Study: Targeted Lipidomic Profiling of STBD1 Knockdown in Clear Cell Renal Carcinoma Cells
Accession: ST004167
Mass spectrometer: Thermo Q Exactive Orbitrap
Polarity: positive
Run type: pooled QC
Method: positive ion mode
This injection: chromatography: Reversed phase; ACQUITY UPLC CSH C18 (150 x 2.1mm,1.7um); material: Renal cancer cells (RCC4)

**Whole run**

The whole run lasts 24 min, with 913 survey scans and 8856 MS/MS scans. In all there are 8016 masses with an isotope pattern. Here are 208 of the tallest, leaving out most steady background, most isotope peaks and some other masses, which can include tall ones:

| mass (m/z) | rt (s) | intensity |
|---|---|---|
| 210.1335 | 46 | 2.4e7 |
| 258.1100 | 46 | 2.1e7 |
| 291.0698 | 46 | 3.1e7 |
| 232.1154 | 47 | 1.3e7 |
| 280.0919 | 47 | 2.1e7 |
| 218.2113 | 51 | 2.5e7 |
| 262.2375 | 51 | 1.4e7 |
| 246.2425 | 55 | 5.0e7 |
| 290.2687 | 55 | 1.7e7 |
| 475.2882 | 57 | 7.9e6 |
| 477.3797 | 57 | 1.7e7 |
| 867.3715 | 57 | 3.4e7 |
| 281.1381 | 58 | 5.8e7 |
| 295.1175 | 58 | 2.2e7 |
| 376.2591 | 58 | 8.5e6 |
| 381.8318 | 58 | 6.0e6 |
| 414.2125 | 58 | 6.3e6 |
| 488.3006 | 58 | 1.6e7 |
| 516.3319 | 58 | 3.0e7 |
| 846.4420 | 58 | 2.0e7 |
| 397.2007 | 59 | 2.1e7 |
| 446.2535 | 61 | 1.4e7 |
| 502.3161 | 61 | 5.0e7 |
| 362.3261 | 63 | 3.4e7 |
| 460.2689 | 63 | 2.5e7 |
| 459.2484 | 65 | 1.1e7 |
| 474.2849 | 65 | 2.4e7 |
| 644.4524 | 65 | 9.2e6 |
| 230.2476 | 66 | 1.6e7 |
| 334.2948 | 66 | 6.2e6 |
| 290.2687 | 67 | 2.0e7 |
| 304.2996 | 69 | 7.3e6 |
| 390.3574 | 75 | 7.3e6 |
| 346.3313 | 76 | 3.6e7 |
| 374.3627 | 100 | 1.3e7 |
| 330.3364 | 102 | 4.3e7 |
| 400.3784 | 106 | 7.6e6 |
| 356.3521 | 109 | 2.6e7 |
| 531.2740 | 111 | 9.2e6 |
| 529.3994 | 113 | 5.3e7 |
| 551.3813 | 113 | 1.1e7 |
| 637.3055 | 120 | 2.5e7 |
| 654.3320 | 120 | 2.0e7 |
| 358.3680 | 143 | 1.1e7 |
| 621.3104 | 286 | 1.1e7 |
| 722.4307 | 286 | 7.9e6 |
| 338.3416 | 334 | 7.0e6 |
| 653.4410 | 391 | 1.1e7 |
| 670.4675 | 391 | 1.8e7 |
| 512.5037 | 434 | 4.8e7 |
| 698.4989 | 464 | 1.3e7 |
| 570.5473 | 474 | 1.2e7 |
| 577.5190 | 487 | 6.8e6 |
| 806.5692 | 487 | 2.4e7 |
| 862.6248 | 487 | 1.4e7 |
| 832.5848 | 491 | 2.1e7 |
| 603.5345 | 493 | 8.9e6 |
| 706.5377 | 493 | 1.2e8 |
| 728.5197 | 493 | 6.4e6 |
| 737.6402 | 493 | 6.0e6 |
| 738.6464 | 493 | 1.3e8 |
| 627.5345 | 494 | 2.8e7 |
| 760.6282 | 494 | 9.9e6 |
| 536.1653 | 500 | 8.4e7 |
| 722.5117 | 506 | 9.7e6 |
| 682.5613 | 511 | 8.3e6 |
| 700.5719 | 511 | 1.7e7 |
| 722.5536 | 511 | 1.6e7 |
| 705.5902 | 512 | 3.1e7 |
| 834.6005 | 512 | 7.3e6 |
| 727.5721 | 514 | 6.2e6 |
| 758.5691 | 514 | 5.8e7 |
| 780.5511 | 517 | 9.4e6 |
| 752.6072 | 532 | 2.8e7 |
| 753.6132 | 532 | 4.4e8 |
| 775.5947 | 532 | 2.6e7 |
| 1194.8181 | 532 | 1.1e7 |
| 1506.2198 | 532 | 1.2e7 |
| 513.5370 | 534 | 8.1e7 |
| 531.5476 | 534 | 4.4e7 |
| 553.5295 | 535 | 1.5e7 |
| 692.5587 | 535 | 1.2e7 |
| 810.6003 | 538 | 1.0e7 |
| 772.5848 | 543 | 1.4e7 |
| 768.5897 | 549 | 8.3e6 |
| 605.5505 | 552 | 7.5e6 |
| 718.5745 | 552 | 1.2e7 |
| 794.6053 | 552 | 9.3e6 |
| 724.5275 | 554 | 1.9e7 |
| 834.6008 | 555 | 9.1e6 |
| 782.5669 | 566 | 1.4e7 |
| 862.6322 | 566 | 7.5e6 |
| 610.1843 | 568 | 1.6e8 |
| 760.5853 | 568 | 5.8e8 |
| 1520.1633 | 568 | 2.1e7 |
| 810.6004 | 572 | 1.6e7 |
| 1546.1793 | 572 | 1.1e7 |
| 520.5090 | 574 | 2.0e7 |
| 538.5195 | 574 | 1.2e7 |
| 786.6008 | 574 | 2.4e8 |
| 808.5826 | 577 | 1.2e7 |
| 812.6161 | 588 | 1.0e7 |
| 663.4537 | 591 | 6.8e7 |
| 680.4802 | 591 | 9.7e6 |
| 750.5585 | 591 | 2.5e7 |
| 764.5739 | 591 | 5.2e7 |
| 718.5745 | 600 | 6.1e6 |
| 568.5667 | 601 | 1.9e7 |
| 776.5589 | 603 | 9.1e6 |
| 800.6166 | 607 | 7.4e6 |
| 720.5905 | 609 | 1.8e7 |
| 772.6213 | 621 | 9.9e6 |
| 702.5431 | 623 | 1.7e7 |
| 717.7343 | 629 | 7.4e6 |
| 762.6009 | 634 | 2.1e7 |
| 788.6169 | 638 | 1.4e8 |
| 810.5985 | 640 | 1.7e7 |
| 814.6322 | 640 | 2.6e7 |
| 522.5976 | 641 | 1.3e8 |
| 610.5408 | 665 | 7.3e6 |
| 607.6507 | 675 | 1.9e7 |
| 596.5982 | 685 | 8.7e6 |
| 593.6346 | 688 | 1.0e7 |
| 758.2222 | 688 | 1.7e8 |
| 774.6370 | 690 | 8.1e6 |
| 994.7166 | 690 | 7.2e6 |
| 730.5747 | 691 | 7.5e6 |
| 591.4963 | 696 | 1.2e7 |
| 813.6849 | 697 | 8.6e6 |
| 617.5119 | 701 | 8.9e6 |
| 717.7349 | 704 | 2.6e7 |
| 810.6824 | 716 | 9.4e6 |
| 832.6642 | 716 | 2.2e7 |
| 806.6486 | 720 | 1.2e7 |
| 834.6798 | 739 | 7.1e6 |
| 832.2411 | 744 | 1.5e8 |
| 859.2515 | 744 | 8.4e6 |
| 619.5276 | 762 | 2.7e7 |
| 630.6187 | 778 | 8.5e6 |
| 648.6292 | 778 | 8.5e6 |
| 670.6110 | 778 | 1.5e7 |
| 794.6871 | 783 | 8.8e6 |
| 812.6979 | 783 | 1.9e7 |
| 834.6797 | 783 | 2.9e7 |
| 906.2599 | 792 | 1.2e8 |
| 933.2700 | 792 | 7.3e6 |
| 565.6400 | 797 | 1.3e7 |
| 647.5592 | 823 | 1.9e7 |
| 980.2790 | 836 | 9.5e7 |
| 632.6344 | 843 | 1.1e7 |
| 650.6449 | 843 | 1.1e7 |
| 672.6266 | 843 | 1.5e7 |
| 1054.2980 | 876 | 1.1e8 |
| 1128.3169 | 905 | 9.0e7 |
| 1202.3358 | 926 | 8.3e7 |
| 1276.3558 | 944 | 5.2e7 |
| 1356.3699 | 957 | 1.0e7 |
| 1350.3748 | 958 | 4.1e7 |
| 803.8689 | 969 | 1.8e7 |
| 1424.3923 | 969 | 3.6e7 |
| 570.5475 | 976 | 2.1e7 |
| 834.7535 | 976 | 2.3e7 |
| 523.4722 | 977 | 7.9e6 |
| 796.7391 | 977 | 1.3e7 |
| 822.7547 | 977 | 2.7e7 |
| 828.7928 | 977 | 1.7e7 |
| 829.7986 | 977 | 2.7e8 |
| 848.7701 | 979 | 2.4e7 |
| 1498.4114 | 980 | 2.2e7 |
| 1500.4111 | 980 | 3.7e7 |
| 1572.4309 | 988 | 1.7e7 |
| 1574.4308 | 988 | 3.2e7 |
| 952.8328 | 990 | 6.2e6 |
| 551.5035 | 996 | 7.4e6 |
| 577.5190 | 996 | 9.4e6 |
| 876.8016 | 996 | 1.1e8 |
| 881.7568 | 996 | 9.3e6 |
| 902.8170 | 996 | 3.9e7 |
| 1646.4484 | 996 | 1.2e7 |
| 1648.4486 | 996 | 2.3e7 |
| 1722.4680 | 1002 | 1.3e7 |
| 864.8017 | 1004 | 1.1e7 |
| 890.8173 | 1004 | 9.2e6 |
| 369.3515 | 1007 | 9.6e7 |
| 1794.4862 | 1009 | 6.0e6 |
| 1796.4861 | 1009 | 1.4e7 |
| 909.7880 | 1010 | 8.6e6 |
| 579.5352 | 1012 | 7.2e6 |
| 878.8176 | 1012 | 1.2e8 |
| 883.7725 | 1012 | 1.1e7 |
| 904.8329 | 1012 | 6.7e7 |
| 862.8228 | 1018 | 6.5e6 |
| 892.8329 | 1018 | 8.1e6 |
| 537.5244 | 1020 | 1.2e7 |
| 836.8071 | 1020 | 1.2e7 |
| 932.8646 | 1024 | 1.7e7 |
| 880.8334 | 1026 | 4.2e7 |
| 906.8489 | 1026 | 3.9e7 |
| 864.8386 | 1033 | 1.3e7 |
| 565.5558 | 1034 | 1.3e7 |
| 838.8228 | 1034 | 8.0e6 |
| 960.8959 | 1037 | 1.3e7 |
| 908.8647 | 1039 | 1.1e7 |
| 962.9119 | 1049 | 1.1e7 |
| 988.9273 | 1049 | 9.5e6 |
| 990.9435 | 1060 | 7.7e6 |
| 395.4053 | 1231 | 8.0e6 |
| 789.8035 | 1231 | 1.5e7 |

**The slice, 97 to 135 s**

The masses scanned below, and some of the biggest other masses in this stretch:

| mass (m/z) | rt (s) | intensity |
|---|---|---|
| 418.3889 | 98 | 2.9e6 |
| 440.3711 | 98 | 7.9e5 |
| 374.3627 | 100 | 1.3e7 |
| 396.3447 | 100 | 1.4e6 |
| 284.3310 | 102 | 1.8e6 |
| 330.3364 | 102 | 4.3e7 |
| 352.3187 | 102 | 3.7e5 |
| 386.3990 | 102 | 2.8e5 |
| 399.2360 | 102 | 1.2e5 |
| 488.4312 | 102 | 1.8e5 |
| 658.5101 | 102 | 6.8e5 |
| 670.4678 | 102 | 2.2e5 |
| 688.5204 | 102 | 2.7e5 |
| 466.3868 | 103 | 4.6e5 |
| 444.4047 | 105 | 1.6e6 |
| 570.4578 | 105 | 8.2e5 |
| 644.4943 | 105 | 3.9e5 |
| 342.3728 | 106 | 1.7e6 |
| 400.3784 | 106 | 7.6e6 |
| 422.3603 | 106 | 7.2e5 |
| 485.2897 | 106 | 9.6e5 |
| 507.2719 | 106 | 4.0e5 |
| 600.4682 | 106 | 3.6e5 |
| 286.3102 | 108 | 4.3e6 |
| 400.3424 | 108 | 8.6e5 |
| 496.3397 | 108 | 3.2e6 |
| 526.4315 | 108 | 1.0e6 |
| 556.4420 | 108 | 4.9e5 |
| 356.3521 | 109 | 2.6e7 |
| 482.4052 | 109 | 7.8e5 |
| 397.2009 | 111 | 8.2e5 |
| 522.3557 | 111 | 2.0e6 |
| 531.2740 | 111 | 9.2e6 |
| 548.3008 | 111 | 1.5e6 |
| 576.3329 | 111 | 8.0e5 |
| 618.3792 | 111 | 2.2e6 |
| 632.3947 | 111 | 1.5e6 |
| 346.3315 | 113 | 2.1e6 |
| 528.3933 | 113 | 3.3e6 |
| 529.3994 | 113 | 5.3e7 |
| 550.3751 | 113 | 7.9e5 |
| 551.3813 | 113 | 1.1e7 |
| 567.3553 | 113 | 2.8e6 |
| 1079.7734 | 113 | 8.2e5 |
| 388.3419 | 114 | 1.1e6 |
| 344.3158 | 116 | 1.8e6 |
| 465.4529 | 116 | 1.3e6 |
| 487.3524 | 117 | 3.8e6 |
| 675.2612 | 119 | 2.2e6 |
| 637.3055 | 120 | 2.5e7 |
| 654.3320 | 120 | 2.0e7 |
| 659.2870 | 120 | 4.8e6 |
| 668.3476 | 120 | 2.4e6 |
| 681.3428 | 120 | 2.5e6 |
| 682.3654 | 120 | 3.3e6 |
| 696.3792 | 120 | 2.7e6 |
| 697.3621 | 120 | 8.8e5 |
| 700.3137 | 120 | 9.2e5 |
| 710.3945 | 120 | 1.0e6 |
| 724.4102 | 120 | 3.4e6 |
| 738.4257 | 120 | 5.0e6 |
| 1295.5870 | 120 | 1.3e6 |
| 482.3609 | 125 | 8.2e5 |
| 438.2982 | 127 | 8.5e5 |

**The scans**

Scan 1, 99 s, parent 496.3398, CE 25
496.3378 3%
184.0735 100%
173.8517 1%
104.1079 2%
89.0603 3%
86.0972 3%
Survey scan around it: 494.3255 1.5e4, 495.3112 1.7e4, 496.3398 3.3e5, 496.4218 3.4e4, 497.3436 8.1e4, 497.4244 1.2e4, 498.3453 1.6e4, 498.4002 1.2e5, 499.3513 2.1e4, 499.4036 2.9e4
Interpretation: The ion is C24H51NO7P+. Class: Glycerophospholipids.
Peaks: m/z 184.0735 C5H15NO4P+; m/z 496.3378 precursor

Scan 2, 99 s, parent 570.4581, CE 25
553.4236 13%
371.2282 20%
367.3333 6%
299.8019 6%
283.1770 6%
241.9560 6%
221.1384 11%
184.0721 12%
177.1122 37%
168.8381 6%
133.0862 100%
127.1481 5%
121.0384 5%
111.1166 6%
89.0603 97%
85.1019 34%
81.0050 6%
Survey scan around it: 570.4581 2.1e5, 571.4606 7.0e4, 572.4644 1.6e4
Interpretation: C29H64NO9+; most likely C29H60O9 as [M+NH4]+. No structure assigned. Class: Organooxygen compounds.
Structure candidates for C29H60O9 [M+NH4]+, most likely first: 0.26 CCCCCCCCCCCC(C)OCCOCCOCCOCCOCCOCCOCCOCCO; 0.14 CCCCCCCCCCCCCOCCOCCOCCOCCOCCOCCOCCOCCO; 0.04 CCCCCCCCCCC(CC)OCCOCCOCCOCCOCCOCCOCCOCCO (in silico); 0.03 CCCCCCC(CCCCCC)OCCOCCOCCOCCOCCOCCOCCOCCO (in silico); 0.53 something else
Peaks: m/z 85.1019 C6H13+; m/z 89.0603 C4H9O2+; m/z 111.1166 C8H15+; m/z 127.1481 C9H19+; m/z 133.0862 C6H13O3+; m/z 177.1122 C8H17O4+; m/z 221.1384 C10H21O5+; m/z 283.1770 C12H27O7+; m/z 371.2282 C16H35O9+ loss of C13H29N

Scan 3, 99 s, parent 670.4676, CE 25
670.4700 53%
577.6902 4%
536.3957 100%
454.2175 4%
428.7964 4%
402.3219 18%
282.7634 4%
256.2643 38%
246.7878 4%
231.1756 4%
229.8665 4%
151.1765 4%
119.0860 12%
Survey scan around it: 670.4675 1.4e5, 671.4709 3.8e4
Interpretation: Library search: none. Ranked ion formulas (unconfirmed): C40H64NO7+ 0.84. Top candidate: [M+H]+ of C40H63NO7. Assuming C40H64NO7+: assigned product ions: 536.3957 C31H54NO6+, 402.3219 C22H44NO5+, 256.2643 C16H34NO+, 231.1756 C16H23O+, 119.0860 C9H11+.

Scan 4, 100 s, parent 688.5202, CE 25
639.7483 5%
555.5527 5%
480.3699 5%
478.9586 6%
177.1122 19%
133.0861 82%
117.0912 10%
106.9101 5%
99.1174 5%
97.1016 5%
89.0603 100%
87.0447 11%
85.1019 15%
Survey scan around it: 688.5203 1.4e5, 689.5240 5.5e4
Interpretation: C34H74NO12+; most likely C34H70O12 as [M+NH4]+. No structure assigned. Class: Organooxygen compounds.
Structure candidates for C34H70O12 [M+NH4]+, most likely first: 0.46 CCCCCCCCCCCCOCCOCCOCCOCCOCCOCCOCCOCCOCCOCCOCCO; 0.06 CCCCCCCCCCOCC(C)OCC(C)OCCOCCOCCOCCOCCOCCOCCOCCOCCO (in silico); 0.48 something else
Peaks: m/z 85.1019 C6H13+; m/z 87.0447 C4H7O2+; m/z 89.0603 C4H9O2+; m/z 97.1016 C7H13+; m/z 99.1174 C7H15+; m/z 117.0912 C6H13O2+; m/z 133.0861 C6H13O3+; m/z 177.1122 C8H17O4+

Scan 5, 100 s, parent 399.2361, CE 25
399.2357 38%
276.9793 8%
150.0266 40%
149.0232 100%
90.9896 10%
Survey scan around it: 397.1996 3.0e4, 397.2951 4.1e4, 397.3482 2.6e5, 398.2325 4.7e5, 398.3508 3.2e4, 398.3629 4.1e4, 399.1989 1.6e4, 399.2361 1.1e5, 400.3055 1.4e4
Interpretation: [M+H]+ of C24H31NO4; best candidate, uncertain: Diethylamino hydroxybenzoyl hexyl benzoate, CCCCCCOC(=O)c1ccccc1C(=O)c1ccc(N(CC)CC)cc1O. Class: Benzene and substituted derivatives. The selected precursor is its M+1 isotope peak.

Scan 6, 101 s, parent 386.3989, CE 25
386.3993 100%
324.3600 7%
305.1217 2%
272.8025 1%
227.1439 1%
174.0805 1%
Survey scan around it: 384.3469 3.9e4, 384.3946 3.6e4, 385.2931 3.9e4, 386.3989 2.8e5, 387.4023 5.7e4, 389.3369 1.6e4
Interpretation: Ion formula probably C24H52NO2+. A better scan would help confirm this.

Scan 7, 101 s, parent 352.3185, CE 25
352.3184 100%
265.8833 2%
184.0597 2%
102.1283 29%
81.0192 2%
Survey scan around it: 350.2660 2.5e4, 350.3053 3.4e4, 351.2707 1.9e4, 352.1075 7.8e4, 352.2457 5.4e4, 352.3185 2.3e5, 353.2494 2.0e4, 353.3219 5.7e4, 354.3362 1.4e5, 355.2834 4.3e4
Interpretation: The ion is C20H43NNaO2+. Another ion of the same compound would help confirm this.
Peaks: m/z 102.1283 C6H16N+; m/z 352.3184 precursor

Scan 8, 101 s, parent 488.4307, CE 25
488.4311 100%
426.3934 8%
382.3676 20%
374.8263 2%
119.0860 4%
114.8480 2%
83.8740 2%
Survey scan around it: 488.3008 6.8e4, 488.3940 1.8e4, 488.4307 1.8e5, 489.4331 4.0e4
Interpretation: Ion formula probably C28H58NO5+. A better scan would help confirm this.

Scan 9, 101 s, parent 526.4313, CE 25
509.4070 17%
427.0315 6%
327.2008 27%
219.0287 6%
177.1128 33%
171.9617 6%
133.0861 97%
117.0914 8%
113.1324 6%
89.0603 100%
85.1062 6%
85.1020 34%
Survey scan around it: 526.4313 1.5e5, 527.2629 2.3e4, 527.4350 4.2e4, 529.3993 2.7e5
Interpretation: C27H60NO8+; most likely C27H56O8 as [M+NH4]+. No structure assigned. Class: Organooxygen compounds.
Structure candidates for C27H56O8 [M+NH4]+, most likely first: 0.19 CCCCCCCCCCCCCOCCOCCOCCOCCOCCOCCOCCO; 0.10 CCCCCCCCCCCC(C)OCCOCCOCCOCCOCCOCCOCCO (in silico); 0.71 something else
Peaks: m/z 85.1020 C6H13+; m/z 113.1324 C8H17+; m/z 117.0914 C6H13O2+; m/z 509.4070 C27H57O8+ loss of NH3

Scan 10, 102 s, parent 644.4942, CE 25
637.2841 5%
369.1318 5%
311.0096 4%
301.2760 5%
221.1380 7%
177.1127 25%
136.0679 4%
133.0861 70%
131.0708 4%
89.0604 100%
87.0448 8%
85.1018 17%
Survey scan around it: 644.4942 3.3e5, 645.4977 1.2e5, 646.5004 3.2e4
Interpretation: C32H70NO11+; most likely C32H66O11 as [M+NH4]+. No structure assigned. Class: Organooxygen compounds.
Structure candidates for C32H66O11 [M+NH4]+, most likely first: 0.37 CCCCCCCCCCCCOCCOCCOCCOCCOCCOCCOCCOCCOCCOCCO; 0.06 CC(C)CC(C)CC(CC(C)C)OCCOCCOCCOCCOCCOCCOCCOCCOCCOCCO; 0.04 CCCCCCCCCCC(C)OCCOCCOCCOCCOCCOCCOCCOCCOCCOCCO (in silico); 0.53 something else
Peaks: m/z 85.1018 C6H13+; m/z 87.0448 C4H7O2+; m/z 89.0604 C4H9O2+; m/z 131.0708 C6H11O3+; m/z 133.0861 C6H13O3+; m/z 177.1127 C8H17O4+; m/z 301.2760 C18H37O3+

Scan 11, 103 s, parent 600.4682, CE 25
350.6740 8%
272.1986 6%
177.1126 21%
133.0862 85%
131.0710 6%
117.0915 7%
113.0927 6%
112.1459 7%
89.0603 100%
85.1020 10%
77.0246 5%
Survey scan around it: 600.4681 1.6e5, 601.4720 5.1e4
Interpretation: [M+NH4]+ of C30H62O10; probably Polidocanol, CCCCCCCCCCCCOCCOCCOCCOCCOCCOCCOCCOCCOCCO or a near isomer. Class: Organooxygen compounds.
Peaks: m/z 77.0246 C2H5O3+; m/z 85.1020 C6H13+; m/z 89.0603 C4H9O2+; m/z 117.0915 C6H13O2+; m/z 131.0710 C6H11O3+; m/z 133.0862 C6H13O3+; m/z 177.1126 C8H17O4+

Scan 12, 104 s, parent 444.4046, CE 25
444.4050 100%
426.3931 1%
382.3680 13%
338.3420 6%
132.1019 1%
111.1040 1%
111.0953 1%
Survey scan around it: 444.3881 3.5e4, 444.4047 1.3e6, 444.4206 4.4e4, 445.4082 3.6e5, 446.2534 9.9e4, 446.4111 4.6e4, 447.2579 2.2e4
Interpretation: The ion is C26H54NO4+.

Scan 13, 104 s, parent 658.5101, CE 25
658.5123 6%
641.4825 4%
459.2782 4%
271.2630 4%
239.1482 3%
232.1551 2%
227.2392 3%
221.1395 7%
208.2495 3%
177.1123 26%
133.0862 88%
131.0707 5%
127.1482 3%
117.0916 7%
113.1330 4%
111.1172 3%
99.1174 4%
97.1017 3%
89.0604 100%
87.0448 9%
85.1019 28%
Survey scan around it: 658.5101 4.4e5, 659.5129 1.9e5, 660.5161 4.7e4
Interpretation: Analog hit: Polidocanol | CCCCCCCCCCCCOCCOCCOCCOCCOCCOCCOCCOCCOCCO | [M+NH4]+ | delta +58.0419 | +C3H6O. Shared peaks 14, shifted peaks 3. Likely C33H68O11, observed as [M+NH4]+. The link is tentative.
Peaks: m/z 85.1019 C6H13+; m/z 87.0448 C4H7O2+; m/z 89.0604 C4H9O2+; m/z 97.1017 C7H13+; m/z 99.1174 C7H15+; m/z 111.1172 C8H15+; m/z 113.1330 C8H17+; m/z 117.0916 C6H13O2+; m/z 127.1482 C9H19+; m/z 131.0707 C6H11O3+; m/z 133.0862 C6H13O3+; m/z 177.1123 C8H17O4+; m/z 221.1395 C10H21O5+; m/z 658.5123 precursor

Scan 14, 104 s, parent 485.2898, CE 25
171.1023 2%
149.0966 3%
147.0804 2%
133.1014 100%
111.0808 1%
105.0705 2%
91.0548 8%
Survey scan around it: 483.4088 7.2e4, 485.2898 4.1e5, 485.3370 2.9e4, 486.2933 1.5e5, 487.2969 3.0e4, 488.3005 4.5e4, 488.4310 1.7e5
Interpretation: Level 3: C29H40O6 | [M+H]+ | CCCc1ccc(C2OC(C(O)CO)C3OC(c4ccc(CCC)cc4)OC(CCC)C3O2)cc1 or isomer.
Peaks: m/z 91.0548 C7H7+; m/z 105.0705 C8H9+; m/z 111.0808 C7H11O+; m/z 133.1014 C10H13+; m/z 147.0804 C10H11O+; m/z 149.0966 C10H13O+

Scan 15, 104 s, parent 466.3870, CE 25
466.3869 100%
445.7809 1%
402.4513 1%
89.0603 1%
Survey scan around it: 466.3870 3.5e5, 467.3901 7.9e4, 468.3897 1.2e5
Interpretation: The ion is C26H53NNaO4+. Another ion of the same compound would help confirm this.

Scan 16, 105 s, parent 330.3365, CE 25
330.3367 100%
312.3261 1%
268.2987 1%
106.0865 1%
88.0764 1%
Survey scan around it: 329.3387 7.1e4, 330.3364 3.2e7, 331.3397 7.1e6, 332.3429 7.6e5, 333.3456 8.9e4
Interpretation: The ion is C20H44NO2+.

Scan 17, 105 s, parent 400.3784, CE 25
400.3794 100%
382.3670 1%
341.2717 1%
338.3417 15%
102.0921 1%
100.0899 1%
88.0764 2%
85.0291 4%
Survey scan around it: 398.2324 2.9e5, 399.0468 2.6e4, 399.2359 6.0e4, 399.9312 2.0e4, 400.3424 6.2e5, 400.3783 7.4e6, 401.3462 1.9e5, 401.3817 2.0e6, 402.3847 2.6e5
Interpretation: The ion is C24H50NO3+.

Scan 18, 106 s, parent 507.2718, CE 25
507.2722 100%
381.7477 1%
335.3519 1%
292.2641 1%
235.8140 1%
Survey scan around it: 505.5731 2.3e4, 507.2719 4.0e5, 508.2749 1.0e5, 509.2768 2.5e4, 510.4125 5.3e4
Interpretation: Comes out with scan 14, and together they fit one molecule, C29H40O6, as [M+H]+ there and [M+Na]+ here. So this ion is probably C29H40NaO6+.

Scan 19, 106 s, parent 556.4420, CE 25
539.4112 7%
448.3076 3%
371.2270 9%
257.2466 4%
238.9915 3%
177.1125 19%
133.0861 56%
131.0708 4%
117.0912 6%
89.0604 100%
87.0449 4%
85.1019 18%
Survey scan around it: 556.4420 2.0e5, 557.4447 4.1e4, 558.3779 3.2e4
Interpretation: [M+NH4]+ of C28H58O9; a weak lead is Octaethylene glycol monododecyl ether, CCCCCCCCCCCCOCCOCCOCCOCCOCCOCCOCCOCCO or something close to it. Class: Organooxygen compounds.
Peaks: m/z 85.1019 C6H13+; m/z 87.0449 C4H7O2+; m/z 89.0604 C4H9O2+; m/z 117.0912 C6H13O2+; m/z 131.0708 C6H11O3+; m/z 133.0861 C6H13O3+; m/z 177.1125 C8H17O4+

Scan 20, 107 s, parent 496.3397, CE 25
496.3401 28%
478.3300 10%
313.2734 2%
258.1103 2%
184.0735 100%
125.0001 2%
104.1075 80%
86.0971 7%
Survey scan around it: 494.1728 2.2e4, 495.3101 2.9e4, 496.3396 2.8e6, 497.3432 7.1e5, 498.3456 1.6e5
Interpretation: [M+H]+ of LPC 16:0, C24H50NO7P (rule-based lipid annotation).
Peaks: m/z 86.0971 C5H12N+; m/z 104.1075 C5H14NO+; m/z 184.0735 C5H15NO4P+; m/z 478.3300 C24H49NO6P+ loss of H2O; m/z 496.3401 precursor

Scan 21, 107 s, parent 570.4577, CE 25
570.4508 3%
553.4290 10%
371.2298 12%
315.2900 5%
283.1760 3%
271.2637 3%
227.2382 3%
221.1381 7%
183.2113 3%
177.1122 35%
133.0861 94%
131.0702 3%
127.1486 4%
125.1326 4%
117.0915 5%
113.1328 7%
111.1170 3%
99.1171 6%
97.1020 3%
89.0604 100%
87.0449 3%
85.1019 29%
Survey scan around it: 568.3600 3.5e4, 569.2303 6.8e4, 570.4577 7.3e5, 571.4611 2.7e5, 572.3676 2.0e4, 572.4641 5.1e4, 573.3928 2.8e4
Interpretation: C29H64NO9+; most likely C29H60O9 as [M+NH4]+. No structure assigned. Class: Organooxygen compounds.
Structure candidates for C29H60O9 [M+NH4]+, most likely first: 0.26 CCCCCCCCCCCC(C)OCCOCCOCCOCCOCCOCCOCCOCCO; 0.14 CCCCCCCCCCCCCOCCOCCOCCOCCOCCOCCOCCOCCO; 0.04 CCCCCCCCCCC(CC)OCCOCCOCCOCCOCCOCCOCCOCCO (in silico); 0.03 CCCCCCC(CCCCCC)OCCOCCOCCOCCOCCOCCOCCOCCO (in silico); 0.53 something else
Peaks: m/z 85.1019 C6H13+; m/z 89.0604 C4H9O2+; m/z 99.1171 C7H15+; m/z 113.1328 C8H17+; m/z 117.0915 C6H13O2+; m/z 125.1326 C9H17+; m/z 127.1486 C9H19+; m/z 133.0861 C6H13O3+; m/z 177.1122 C8H17O4+; m/z 371.2298 C16H35O9+ loss of C13H29N

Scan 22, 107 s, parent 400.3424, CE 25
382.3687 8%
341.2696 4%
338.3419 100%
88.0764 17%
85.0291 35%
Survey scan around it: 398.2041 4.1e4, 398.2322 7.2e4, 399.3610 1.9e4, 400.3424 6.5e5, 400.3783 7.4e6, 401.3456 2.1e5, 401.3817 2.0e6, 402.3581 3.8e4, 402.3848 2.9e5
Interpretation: The ion is C23H46NO4+. The spectrum may be mixed.

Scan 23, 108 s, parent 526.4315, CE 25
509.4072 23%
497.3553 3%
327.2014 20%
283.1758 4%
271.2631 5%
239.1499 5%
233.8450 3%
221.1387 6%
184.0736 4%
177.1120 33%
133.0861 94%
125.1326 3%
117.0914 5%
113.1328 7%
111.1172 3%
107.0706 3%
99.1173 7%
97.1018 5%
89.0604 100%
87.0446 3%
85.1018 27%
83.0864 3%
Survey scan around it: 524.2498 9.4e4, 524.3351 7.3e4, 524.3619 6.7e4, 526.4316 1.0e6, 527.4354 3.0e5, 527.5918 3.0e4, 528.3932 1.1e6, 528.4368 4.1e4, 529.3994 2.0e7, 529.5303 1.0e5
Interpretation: C27H60NO8+; most likely C27H56O8 as [M+NH4]+. No structure assigned.
Structure candidates for C27H56O8 [M+NH4]+, most likely first: 0.19 CCCCCCCCCCCCCOCCOCCOCCOCCOCCOCCOCCO; 0.10 CCCCCCCCCCCC(C)OCCOCCOCCOCCOCCOCCOCCO (in silico); 0.71 something else
Peaks: m/z 85.1018 C6H13+; m/z 97.1018 C7H13+; m/z 99.1173 C7H15+; m/z 113.1328 C8H17+; m/z 117.0914 C6H13O2+; m/z 239.1499 C10H23O6+; m/z 283.1758 C12H27O7+; m/z 509.4072 C27H57O8+ loss of NH3

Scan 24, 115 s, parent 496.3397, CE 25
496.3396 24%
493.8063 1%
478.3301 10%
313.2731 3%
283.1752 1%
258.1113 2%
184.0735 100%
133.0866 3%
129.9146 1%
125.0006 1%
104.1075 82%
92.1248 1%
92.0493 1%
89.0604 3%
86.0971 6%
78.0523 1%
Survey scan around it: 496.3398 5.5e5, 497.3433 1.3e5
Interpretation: LPC 16:0, C24H50NO7P, [M+H]+; lysophosphatidylcholine by its class-specific fragments. Branching and the place of the chain on the backbone are not determined.
Peaks: m/z 86.0971 C5H12N+; m/z 104.1075 C5H14NO+; m/z 184.0735 C5H15NO4P+; m/z 478.3301 C24H49NO6P+ loss of H2O; m/z 496.3396 precursor

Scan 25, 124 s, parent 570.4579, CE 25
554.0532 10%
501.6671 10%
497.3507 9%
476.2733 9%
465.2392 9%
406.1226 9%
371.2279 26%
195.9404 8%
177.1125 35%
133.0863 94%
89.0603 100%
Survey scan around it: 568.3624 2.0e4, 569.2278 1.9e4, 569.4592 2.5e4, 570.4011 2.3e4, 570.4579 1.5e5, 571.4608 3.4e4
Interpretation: C29H64NO9+; most likely C29H60O9 as [M+NH4]+. No structure assigned. Class: Organooxygen compounds.
Structure candidates for C29H60O9 [M+NH4]+, most likely first: 0.26 CCCCCCCCCCCC(C)OCCOCCOCCOCCOCCOCCOCCOCCO; 0.14 CCCCCCCCCCCCCOCCOCCOCCOCCOCCOCCOCCOCCO; 0.04 CCCCCCCCCCC(CC)OCCOCCOCCOCCOCCOCCOCCOCCO (in silico); 0.03 CCCCCCC(CCCCCC)OCCOCCOCCOCCOCCOCCOCCOCCO (in silico); 0.53 something else
Peaks: m/z 89.0603 C4H9O2+; m/z 133.0863 C6H13O3+; m/z 177.1125 C8H17O4+

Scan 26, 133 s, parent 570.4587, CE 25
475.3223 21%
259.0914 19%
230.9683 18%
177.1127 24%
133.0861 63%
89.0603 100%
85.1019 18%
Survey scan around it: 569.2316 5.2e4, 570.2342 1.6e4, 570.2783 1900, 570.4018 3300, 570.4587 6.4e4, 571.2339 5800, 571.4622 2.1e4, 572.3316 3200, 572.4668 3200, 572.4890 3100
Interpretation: C29H64NO9+; most likely C29H60O9 as [M+NH4]+. No structure assigned. Class: Organooxygen compounds.
Structure candidates for C29H60O9 [M+NH4]+, most likely first: 0.26 CCCCCCCCCCCC(C)OCCOCCOCCOCCOCCOCCOCCOCCO; 0.14 CCCCCCCCCCCCCOCCOCCOCCOCCOCCOCCOCCOCCO; 0.04 CCCCCCCCCCC(CC)OCCOCCOCCOCCOCCOCCOCCOCCO (in silico); 0.03 CCCCCCC(CCCCCC)OCCOCCOCCOCCOCCOCCOCCOCCO (in silico); 0.53 something else
Peaks: m/z 85.1019 C6H13+; m/z 89.0603 C4H9O2+; m/z 133.0861 C6H13O3+; m/z 177.1127 C8H17O4+

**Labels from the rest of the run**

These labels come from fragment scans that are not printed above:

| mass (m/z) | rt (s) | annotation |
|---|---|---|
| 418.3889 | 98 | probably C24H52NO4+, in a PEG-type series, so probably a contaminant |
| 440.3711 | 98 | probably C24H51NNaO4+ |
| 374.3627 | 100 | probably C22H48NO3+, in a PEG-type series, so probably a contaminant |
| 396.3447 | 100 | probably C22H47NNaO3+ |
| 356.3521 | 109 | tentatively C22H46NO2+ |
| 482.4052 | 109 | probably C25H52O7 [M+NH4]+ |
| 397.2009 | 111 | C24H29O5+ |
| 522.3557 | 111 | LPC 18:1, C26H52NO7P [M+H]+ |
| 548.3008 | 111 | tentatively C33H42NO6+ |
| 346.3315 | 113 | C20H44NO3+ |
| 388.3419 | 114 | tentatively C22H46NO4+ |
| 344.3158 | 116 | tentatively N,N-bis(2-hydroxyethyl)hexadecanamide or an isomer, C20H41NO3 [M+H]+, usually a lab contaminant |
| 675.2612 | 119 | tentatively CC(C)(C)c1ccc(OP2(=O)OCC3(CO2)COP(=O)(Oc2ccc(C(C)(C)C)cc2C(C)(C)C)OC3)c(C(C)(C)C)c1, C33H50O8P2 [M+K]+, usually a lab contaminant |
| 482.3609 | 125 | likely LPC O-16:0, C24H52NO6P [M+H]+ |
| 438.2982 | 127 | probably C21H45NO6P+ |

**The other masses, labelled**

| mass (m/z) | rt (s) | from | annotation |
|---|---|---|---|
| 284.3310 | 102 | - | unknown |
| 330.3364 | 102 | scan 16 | probably C20H44NO2+, in a PEG-type series, so probably a contaminant |
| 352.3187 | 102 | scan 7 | probably C20H43NNaO2+ |
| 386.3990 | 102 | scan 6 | tentatively C24H52NO2+ |
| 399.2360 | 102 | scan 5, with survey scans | probably an isotope peak of 398.2324 |
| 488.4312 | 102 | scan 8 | tentatively C28H58NO5+ |
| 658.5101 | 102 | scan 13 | probably C33H68O11 [M+NH4]+ |
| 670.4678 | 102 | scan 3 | unknown |
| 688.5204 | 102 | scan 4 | probably C34H70O12 [M+NH4]+ |
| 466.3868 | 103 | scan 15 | probably C26H53NNaO4+ |
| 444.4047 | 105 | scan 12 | probably C26H54NO4+ |
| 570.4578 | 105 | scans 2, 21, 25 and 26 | probably C29H60O9 [M+NH4]+ |
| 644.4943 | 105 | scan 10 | probably C32H66O11 [M+NH4]+ |
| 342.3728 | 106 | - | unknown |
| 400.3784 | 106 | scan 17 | probably C24H50NO3+ |
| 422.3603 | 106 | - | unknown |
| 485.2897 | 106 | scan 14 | tentatively CCCc1ccc(C2OC(C(O)CO)C3OC(c4ccc(CCC)cc4)OC(CCC)C3O2)cc1 or an isomer, C29H40O6 [M+H]+ |
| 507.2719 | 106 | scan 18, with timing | probably [M+Na]+ of the molecule that gives 485.2897 (C29H40O6) |
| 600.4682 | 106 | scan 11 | likely Polidocanol or an isomer, C30H62O10 [M+NH4]+, usually a lab contaminant |
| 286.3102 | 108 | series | probably an ethoxylated polymer, one of a series with steps of C2H4O |
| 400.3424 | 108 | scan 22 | probably C23H46NO4+ (the spectrum may be mixed) |
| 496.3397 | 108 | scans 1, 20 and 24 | LPC 16:0, C24H50NO7P [M+H]+ |
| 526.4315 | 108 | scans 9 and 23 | probably C27H56O8 [M+NH4]+ |
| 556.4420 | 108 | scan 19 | tentatively Octaethylene glycol monododecyl ether or an isomer, C28H58O9 [M+NH4]+, usually a lab contaminant |
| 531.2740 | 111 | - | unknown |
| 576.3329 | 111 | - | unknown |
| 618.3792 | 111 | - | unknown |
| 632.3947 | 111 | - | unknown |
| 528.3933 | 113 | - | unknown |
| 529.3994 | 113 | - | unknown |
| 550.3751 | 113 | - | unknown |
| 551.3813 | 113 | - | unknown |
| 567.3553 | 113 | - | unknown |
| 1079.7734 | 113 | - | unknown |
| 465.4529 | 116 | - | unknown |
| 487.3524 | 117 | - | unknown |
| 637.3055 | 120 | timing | probably [M+H]+ of the molecule that gives 675.2612 (C33H50O8P2), usually a lab contaminant |
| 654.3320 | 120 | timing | probably [M+NH4]+ of the molecule that gives 675.2612 (C33H50O8P2), usually a lab contaminant |
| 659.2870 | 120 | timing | probably [M+Na]+ of the molecule that gives 675.2612 (C33H50O8P2), usually a lab contaminant |
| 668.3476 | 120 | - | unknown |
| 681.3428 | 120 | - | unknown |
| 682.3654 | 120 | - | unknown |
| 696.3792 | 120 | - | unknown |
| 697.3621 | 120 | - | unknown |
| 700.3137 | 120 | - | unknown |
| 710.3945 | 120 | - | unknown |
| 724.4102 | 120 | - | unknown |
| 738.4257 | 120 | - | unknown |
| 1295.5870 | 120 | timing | probably [2M+Na]+ of the molecule that gives 675.2612 (C33H50O8P2), usually a lab contaminant |

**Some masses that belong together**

- At 106 s, 2 masses probably come from one molecule, tentatively CCCc1ccc(C2OC(C(O)CO)C3OC(c4ccc(CCC)cc4)OC(CCC)C3O2)cc1 or an isomer (C29H40O6): 485.2897 [M+H]+ and 507.2719 [M+Na]+.
- At 119 s, 5 masses probably come from one molecule, tentatively CC(C)(C)c1ccc(OP2(=O)OCC3(CO2)COP(=O)(Oc2ccc(C(C)(C)C)cc2C(C)(C)C)OC3)c(C(C)(C)C)c1 (C33H50O8P2), usually a lab contaminant: 675.2612 [M+K]+, 637.3055 [M+H]+, 659.2870 [M+Na]+, 654.3320 [M+NH4]+ and 1295.5870 [2M+Na]+.